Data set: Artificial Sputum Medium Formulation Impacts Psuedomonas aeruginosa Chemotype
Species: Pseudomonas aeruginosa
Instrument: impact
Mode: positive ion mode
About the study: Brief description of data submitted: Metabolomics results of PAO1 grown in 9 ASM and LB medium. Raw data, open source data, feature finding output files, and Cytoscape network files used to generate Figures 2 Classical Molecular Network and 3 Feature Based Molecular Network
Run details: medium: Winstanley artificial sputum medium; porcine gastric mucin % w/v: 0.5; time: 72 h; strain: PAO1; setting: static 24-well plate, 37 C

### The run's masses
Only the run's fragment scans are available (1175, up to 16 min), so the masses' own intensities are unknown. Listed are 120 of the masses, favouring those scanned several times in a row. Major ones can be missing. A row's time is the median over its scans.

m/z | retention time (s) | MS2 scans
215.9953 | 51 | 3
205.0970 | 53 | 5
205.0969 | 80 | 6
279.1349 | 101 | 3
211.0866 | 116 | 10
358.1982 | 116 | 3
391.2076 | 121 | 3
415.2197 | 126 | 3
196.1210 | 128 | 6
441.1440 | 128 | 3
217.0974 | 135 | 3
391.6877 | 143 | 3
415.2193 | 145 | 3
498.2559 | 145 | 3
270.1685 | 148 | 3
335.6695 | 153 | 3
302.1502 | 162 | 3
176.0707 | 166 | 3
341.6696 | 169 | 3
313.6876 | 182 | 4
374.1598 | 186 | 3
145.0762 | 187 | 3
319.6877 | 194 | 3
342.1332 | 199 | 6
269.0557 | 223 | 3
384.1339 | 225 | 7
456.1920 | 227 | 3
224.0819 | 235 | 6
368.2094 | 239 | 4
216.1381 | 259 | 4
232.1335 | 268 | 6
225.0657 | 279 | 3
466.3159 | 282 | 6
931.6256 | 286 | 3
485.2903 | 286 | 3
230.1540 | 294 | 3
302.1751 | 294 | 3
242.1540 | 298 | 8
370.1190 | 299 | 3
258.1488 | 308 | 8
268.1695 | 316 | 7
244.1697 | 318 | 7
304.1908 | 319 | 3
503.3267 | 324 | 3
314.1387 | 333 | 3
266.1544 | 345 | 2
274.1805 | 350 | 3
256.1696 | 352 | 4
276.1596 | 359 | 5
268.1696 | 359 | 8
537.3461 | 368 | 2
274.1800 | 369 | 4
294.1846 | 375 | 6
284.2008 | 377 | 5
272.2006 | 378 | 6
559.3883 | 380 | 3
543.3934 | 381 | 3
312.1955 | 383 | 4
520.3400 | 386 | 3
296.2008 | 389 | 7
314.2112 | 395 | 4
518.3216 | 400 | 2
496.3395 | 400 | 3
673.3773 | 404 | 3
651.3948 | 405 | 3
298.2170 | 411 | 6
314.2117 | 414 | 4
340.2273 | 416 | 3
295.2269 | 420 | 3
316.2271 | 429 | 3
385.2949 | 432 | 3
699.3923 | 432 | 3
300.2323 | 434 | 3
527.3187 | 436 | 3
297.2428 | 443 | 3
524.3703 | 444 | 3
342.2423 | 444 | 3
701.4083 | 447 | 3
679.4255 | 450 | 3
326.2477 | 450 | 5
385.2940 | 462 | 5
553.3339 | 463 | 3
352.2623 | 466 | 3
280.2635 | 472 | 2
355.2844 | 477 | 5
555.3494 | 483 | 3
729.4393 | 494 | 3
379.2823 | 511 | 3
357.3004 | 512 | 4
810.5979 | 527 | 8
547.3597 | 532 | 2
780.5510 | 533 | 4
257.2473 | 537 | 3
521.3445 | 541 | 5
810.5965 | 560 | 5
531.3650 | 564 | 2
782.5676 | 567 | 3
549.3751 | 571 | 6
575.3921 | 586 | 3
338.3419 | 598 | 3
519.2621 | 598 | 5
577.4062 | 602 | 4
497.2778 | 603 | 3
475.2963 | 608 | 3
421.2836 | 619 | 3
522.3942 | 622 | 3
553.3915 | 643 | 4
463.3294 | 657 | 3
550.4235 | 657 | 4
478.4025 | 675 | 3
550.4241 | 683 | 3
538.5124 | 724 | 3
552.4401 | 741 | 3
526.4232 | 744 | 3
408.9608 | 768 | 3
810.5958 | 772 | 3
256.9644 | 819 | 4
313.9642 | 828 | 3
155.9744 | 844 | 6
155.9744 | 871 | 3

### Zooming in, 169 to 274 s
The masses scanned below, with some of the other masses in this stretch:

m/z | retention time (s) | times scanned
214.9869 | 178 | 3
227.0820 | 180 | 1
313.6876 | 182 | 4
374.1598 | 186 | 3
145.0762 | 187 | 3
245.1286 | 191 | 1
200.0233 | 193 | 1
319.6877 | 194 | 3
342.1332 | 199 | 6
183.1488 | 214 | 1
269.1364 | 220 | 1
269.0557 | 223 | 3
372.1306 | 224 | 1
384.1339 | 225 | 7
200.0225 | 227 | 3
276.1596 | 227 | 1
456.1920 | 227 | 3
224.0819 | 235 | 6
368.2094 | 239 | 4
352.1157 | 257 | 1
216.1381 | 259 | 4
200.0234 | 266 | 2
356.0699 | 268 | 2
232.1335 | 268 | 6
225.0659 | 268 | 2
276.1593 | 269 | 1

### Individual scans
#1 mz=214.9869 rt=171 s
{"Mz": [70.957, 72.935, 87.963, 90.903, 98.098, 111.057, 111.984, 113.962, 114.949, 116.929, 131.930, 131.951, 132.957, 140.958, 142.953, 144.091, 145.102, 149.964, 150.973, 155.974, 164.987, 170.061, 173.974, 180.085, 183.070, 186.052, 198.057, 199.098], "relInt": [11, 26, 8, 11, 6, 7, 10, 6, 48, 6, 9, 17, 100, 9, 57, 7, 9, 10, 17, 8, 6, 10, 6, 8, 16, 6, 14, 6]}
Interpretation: Reads as inorganic or metal-containing ion. (p = 0.80)

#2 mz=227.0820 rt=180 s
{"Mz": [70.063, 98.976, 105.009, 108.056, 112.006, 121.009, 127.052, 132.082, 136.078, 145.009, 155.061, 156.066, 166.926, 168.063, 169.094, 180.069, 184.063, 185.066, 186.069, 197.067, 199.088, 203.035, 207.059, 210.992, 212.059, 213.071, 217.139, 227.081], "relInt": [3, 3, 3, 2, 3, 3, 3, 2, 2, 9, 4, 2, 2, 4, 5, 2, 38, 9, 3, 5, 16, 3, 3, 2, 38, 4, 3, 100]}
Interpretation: Likely formula C13H10N2O2 ([M+H]+, ion C13H11N2O2+). This scan alone may not settle the call. (p = 0.73).
Fragment ions:
155.061 C10H7N2+
184.063 C11H8N2O+•
212.059 C12H8N2O2+•
227.081 C13H11N2O2+ (precursor)
Possible structures for C13H10N2O2 [M+H]+ (probability):
C[n+]1c2cc(O)ccc2nc2c([O-])cccc21 (in silico): 0.06
6-Methoxyphenazin-1-ol, COc1cccc2nc3c(O)cccc3nc12: 0.04
something else: 0.90

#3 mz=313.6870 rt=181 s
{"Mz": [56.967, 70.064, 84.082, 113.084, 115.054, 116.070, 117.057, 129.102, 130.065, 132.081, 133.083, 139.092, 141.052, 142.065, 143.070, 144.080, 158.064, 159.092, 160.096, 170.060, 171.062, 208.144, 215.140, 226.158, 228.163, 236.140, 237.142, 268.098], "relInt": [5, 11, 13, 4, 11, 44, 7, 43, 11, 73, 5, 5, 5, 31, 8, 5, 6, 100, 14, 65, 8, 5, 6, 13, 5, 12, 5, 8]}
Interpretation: Fragments with one fitting formula: 70.064 C4H8N+.

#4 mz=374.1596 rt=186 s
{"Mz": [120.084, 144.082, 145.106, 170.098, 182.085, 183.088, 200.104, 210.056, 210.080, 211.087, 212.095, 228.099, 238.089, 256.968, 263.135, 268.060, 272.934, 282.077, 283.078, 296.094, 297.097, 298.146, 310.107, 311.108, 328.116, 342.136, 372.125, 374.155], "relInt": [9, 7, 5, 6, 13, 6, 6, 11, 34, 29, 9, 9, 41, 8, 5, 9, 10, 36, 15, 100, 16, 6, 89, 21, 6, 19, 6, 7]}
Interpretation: Ion formula probably C20H24NO6+. This scan alone may not settle the call.

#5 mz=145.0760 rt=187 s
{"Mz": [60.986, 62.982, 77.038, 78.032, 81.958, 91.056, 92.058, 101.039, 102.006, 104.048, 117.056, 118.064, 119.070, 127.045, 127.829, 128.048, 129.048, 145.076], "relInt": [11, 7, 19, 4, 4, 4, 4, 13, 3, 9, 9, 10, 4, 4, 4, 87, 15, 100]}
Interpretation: Likely formula C9H8N2 ([M+H]+, ion C9H9N2+). This scan alone may not settle the call. (p = 0.88).
Fragment ions:
77.038 C6H5+
101.039 C8H5+
128.048 C9H6N+
145.076 C9H9N2+ (precursor)
Possible structures for C9H8N2 [M+H]+ (probability):
2-aminoquinoline, Nc1ccc2ccccc2n1: 0.29
3-Aminoquinoline, Nc1cnc2ccccc2c1: 0.05
4-Aminoquinoline, Nc1ccnc2ccccc12: 0.05
something else: 0.61

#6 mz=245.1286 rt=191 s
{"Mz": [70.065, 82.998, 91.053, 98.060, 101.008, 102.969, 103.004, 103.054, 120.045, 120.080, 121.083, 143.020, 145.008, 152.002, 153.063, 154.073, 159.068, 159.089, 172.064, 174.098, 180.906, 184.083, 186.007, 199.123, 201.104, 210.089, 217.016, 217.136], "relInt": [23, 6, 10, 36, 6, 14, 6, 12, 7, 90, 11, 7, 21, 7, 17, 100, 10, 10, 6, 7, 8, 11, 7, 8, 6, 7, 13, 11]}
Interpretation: Tentatively cyclo(L-Phe-D-Pro), O=C1NC(Cc2ccccc2)C(=O)N2CCCC12 or a related isomer (C14H16N2O2, [M+H]+). (p = 0.58).
Fragment ions:
70.065 C4H8N+
91.053 C7H7+
98.060 C5H8NO+
103.054 C8H7+
120.045 C7H6NO+
120.080 C8H10N+
154.073 C7H10N2O2+•
199.123 C13H15N2+

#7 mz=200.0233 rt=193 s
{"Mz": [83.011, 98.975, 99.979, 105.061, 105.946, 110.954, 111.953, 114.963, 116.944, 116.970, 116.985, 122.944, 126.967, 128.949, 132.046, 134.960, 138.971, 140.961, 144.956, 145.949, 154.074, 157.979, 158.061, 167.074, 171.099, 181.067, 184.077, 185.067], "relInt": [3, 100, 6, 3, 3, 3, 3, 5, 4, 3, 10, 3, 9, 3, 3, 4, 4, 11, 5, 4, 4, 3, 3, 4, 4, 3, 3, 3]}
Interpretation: Reads as inorganic or metal-containing ion. (p = 0.80)

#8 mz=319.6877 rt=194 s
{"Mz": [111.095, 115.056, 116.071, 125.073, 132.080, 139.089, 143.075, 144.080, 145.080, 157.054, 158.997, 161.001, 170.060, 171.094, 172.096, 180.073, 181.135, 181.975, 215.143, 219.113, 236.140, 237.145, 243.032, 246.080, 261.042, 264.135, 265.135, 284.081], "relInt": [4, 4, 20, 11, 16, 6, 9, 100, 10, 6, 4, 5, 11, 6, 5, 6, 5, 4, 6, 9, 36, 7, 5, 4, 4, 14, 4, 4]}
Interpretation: Fragments with one fitting formula: 116.071 C5H10NO2+.

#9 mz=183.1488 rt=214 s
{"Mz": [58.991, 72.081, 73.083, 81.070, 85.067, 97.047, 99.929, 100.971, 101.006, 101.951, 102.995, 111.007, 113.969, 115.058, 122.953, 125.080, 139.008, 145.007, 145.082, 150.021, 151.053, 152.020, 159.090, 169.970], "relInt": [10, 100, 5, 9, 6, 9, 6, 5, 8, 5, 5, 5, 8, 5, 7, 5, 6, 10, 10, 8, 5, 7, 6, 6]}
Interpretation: Ion formula probably C10H19N2O+. (p = 0.76).
Fragment ions:
72.081 C4H10N+
81.070 C6H9+

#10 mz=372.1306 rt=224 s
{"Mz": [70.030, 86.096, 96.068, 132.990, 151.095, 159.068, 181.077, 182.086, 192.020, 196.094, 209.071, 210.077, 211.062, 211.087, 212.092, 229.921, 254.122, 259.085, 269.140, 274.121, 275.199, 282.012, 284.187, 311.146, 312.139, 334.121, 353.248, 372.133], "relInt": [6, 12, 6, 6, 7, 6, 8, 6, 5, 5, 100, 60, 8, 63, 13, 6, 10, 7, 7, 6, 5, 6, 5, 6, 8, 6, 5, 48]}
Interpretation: Tentatively O=C(Nc1cccc(C(F)(F)F)c1)c1ccccc1NCc1ccncc1 (C20H16F3N3O, [M+H]+). This scan alone may not settle the call. (p = 0.65).
Fragment ions:
70.030 C3H4NO+
86.096 C5H12N+
132.990 C5F3O+
181.077 C9H10FN2O+
209.071 C13H9N2O+
211.087 C13H11N2O+
372.133 C20H17F3N3O+ (precursor)
Possible structures for C20H16F3N3O [M+H]+ (probability):
O=C(Nc1cccc(C(F)(F)F)c1)c1ccccc1NCc1ccncc1: 0.65
something else: 0.35

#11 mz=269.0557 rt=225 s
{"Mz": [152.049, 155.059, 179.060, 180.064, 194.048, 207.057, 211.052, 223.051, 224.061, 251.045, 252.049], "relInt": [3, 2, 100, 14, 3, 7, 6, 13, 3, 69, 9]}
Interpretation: [M+H]+ of C14H8N2O4, probably Phenazine-1,6-dicarboxylic acid, O=C(O)c1cccc2nc3c(C(=O)O)cccc3nc12. (p = 0.79). Likely class: Diazanaphthalenes.
Fragment ions:
179.060 C12H7N2+
223.051 C13H7N2O2+
Possible structures for C14H8N2O4 [M+H]+ (probability):
Phenazine-1,6-dicarboxylic acid, O=C(O)c1cccc2nc3c(C(=O)O)cccc3nc12: 0.79
something else: 0.21

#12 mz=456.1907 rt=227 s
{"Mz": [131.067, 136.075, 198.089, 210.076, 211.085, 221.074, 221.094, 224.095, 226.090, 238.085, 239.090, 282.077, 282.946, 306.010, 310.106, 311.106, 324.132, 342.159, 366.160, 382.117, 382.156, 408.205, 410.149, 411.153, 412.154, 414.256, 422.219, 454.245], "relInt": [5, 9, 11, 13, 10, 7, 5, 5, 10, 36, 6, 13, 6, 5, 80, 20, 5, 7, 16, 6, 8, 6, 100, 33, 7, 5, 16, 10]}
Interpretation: Ion formula probably C24H27FN3O5+. This scan alone may not settle the call. (p = 0.66).
Fragment ions:
136.075 C8H10NO+
210.076 C10H12NO4+
221.094 C8H14FN2O4+
226.090 C14H11FN2+•
310.106 C18H16NO4+
311.106 C22H15O2+
342.159 C22H20N3O+
410.149 C22H21FN3O4+

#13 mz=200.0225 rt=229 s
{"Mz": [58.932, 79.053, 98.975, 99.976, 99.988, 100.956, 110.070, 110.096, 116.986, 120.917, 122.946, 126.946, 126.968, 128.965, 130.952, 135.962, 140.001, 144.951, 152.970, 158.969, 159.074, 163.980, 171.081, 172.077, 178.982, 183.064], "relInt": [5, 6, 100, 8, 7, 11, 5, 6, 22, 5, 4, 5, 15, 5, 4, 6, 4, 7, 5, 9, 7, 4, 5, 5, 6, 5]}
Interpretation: Reads as inorganic or metal-containing ion. (p = 0.65)

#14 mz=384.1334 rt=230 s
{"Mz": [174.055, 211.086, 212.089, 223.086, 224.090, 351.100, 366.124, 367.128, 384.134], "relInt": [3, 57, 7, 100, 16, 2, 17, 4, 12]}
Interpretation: Ion formula probably C23H18N3O3+. This scan alone may not settle the call. (p = 0.70).
Fragment ions:
211.086 C13H11N2O+
223.086 C14H11N2O+
366.124 C23H16N3O2+
384.134 C23H18N3O3+ (precursor)

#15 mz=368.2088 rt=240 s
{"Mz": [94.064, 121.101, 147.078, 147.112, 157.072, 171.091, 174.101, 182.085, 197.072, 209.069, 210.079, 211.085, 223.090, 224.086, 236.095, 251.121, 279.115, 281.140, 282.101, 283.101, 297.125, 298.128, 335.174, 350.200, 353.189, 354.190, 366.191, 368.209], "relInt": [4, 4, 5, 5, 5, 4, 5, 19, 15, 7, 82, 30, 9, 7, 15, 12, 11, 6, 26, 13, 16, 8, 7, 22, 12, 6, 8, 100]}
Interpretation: Fragments with one fitting formula: 171.091 C11H11N2+, 121.101 C9H13+, 94.064 C6H8N+.

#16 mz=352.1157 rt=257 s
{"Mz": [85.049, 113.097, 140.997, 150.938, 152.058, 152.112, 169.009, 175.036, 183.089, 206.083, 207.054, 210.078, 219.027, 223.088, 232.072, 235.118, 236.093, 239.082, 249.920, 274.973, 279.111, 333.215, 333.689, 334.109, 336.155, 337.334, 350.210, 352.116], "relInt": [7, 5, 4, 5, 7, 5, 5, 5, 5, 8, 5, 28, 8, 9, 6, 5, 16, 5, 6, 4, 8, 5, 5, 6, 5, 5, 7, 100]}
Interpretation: Ion formula probably C18H19NNaO5+. This scan alone may not settle the call.

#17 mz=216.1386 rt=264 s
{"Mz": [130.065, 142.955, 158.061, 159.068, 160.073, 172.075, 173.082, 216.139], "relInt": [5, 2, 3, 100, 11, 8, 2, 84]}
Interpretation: Tentatively Pseudane V, CCCCCc1cc(=O)c2ccccc2[nH]1 (C14H17NO, [M+H]+). (p = 0.55).
Fragment ions:
130.065 C9H8N+
159.068 C10H9NO+•
172.075 C11H10NO+
216.139 C14H18NO+ (precursor)
Possible structures for C14H17NO [M+H]+ (probability):
Pseudane V, CCCCCc1cc(=O)c2ccccc2[nH]1: 0.55
2-isopentylquinoline-4-one, CC(C)CCc1cc(=O)c2ccccc2[nH]1: 0.10
something else: 0.35

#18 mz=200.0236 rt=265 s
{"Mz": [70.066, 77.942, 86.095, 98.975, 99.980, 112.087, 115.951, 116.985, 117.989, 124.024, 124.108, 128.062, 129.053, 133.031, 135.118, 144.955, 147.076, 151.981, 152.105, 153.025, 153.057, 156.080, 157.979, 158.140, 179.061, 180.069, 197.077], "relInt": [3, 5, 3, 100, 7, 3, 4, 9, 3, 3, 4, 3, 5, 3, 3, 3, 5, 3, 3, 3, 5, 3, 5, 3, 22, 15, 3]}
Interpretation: Reads as inorganic or metal-containing ion. (p = 0.80)

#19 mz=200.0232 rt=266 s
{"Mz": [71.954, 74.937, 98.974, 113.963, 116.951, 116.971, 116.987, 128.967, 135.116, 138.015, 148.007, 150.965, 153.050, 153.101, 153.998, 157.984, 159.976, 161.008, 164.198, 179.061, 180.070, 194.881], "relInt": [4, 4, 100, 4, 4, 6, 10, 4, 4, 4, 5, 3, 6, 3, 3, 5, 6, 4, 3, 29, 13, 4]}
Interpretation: Reads as inorganic or metal-containing ion. (p = 0.80)

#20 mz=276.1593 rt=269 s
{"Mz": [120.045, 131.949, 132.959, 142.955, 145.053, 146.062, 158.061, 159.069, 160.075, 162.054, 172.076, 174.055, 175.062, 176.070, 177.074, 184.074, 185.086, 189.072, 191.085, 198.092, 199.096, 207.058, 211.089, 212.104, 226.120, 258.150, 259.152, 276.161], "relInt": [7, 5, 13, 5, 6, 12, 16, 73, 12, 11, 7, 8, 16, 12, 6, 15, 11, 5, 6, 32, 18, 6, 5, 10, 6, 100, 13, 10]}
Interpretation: Likely formula C16H21NO3 ([M+H]+, ion C16H22NO3+).

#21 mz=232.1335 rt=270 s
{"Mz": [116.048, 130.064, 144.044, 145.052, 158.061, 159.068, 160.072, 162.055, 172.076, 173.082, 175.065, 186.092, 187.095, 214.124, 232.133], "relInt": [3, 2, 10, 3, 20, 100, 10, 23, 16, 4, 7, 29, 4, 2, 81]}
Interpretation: Tentatively 1-hydroxy-2-pentylquinolin-4-one, CCCCCc1cc(=O)c2ccccc2n1O (C14H17NO2, [M+H]+). (p = 0.59).
Fragment ions:
144.044 C9H6NO+
158.061 C10H8NO+
159.068 C10H9NO+•
162.055 C9H8NO2+
172.076 C11H10NO+
186.092 C12H12NO+
232.133 C14H18NO2+ (precursor)
Possible structures for C14H17NO2 [M+H]+ (probability):
1-hydroxy-2-pentylquinolin-4-one, CCCCCc1cc(=O)c2ccccc2n1O: 0.59
something else: 0.41

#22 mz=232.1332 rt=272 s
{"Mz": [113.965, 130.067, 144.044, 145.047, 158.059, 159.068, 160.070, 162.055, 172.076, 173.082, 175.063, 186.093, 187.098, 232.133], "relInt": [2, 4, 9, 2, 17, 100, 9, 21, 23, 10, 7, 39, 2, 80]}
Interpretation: Likely formula C14H17NO2 ([M+H]+, ion C14H18NO2+). This scan alone may not settle the call. (p = 0.77).
Fragment ions:
144.044 C9H6NO+
158.059 C10H8NO+
159.068 C10H9NO+•
162.055 C9H8NO2+
172.076 C11H10NO+
232.133 C14H18NO2+ (precursor)

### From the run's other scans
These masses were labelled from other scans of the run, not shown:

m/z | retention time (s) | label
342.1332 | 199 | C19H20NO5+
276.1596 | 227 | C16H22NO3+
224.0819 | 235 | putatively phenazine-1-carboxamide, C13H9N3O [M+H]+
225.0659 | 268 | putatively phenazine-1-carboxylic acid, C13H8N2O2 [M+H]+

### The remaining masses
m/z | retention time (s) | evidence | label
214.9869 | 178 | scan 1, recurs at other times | probably an inorganic or metal-containing ion (perhaps background, or a peak's tail)
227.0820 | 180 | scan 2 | probably C13H10N2O2 [M+H]+
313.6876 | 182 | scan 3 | unassigned
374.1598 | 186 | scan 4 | tentatively C20H24NO6+
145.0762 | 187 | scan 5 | probably C9H8N2 [M+H]+
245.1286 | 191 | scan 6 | tentatively cyclo(L-Phe-D-Pro) or an isomer, C14H16N2O2 [M+H]+
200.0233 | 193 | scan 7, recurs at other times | probably an inorganic or metal-containing ion (perhaps background, or a peak's tail)
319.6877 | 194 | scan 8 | unassigned
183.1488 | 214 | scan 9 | tentatively C10H19N2O+
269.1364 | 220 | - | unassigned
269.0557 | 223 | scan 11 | likely Phenazine-1,6-dicarboxylic acid, C14H8N2O4 [M+H]+
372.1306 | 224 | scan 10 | tentatively O=C(Nc1cccc(C(F)(F)F)c1)c1ccccc1NCc1ccncc1, C20H16F3N3O [M+H]+
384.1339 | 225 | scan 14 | tentatively C23H18N3O3+
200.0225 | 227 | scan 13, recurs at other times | probably an inorganic or metal-containing ion (perhaps background, or a peak's tail)
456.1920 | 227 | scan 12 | tentatively C24H27FN3O5+
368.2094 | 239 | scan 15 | unassigned
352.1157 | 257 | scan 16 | tentatively C18H19NNaO5+
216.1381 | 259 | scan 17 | tentatively Pseudane V, C14H17NO [M+H]+
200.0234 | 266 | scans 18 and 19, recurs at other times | probably an inorganic or metal-containing ion (perhaps background, or a peak's tail)
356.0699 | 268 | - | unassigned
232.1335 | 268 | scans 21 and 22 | tentatively 1-hydroxy-2-pentylquinolin-4-one, C14H17NO2 [M+H]+
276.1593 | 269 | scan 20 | probably C16H21NO3 [M+H]+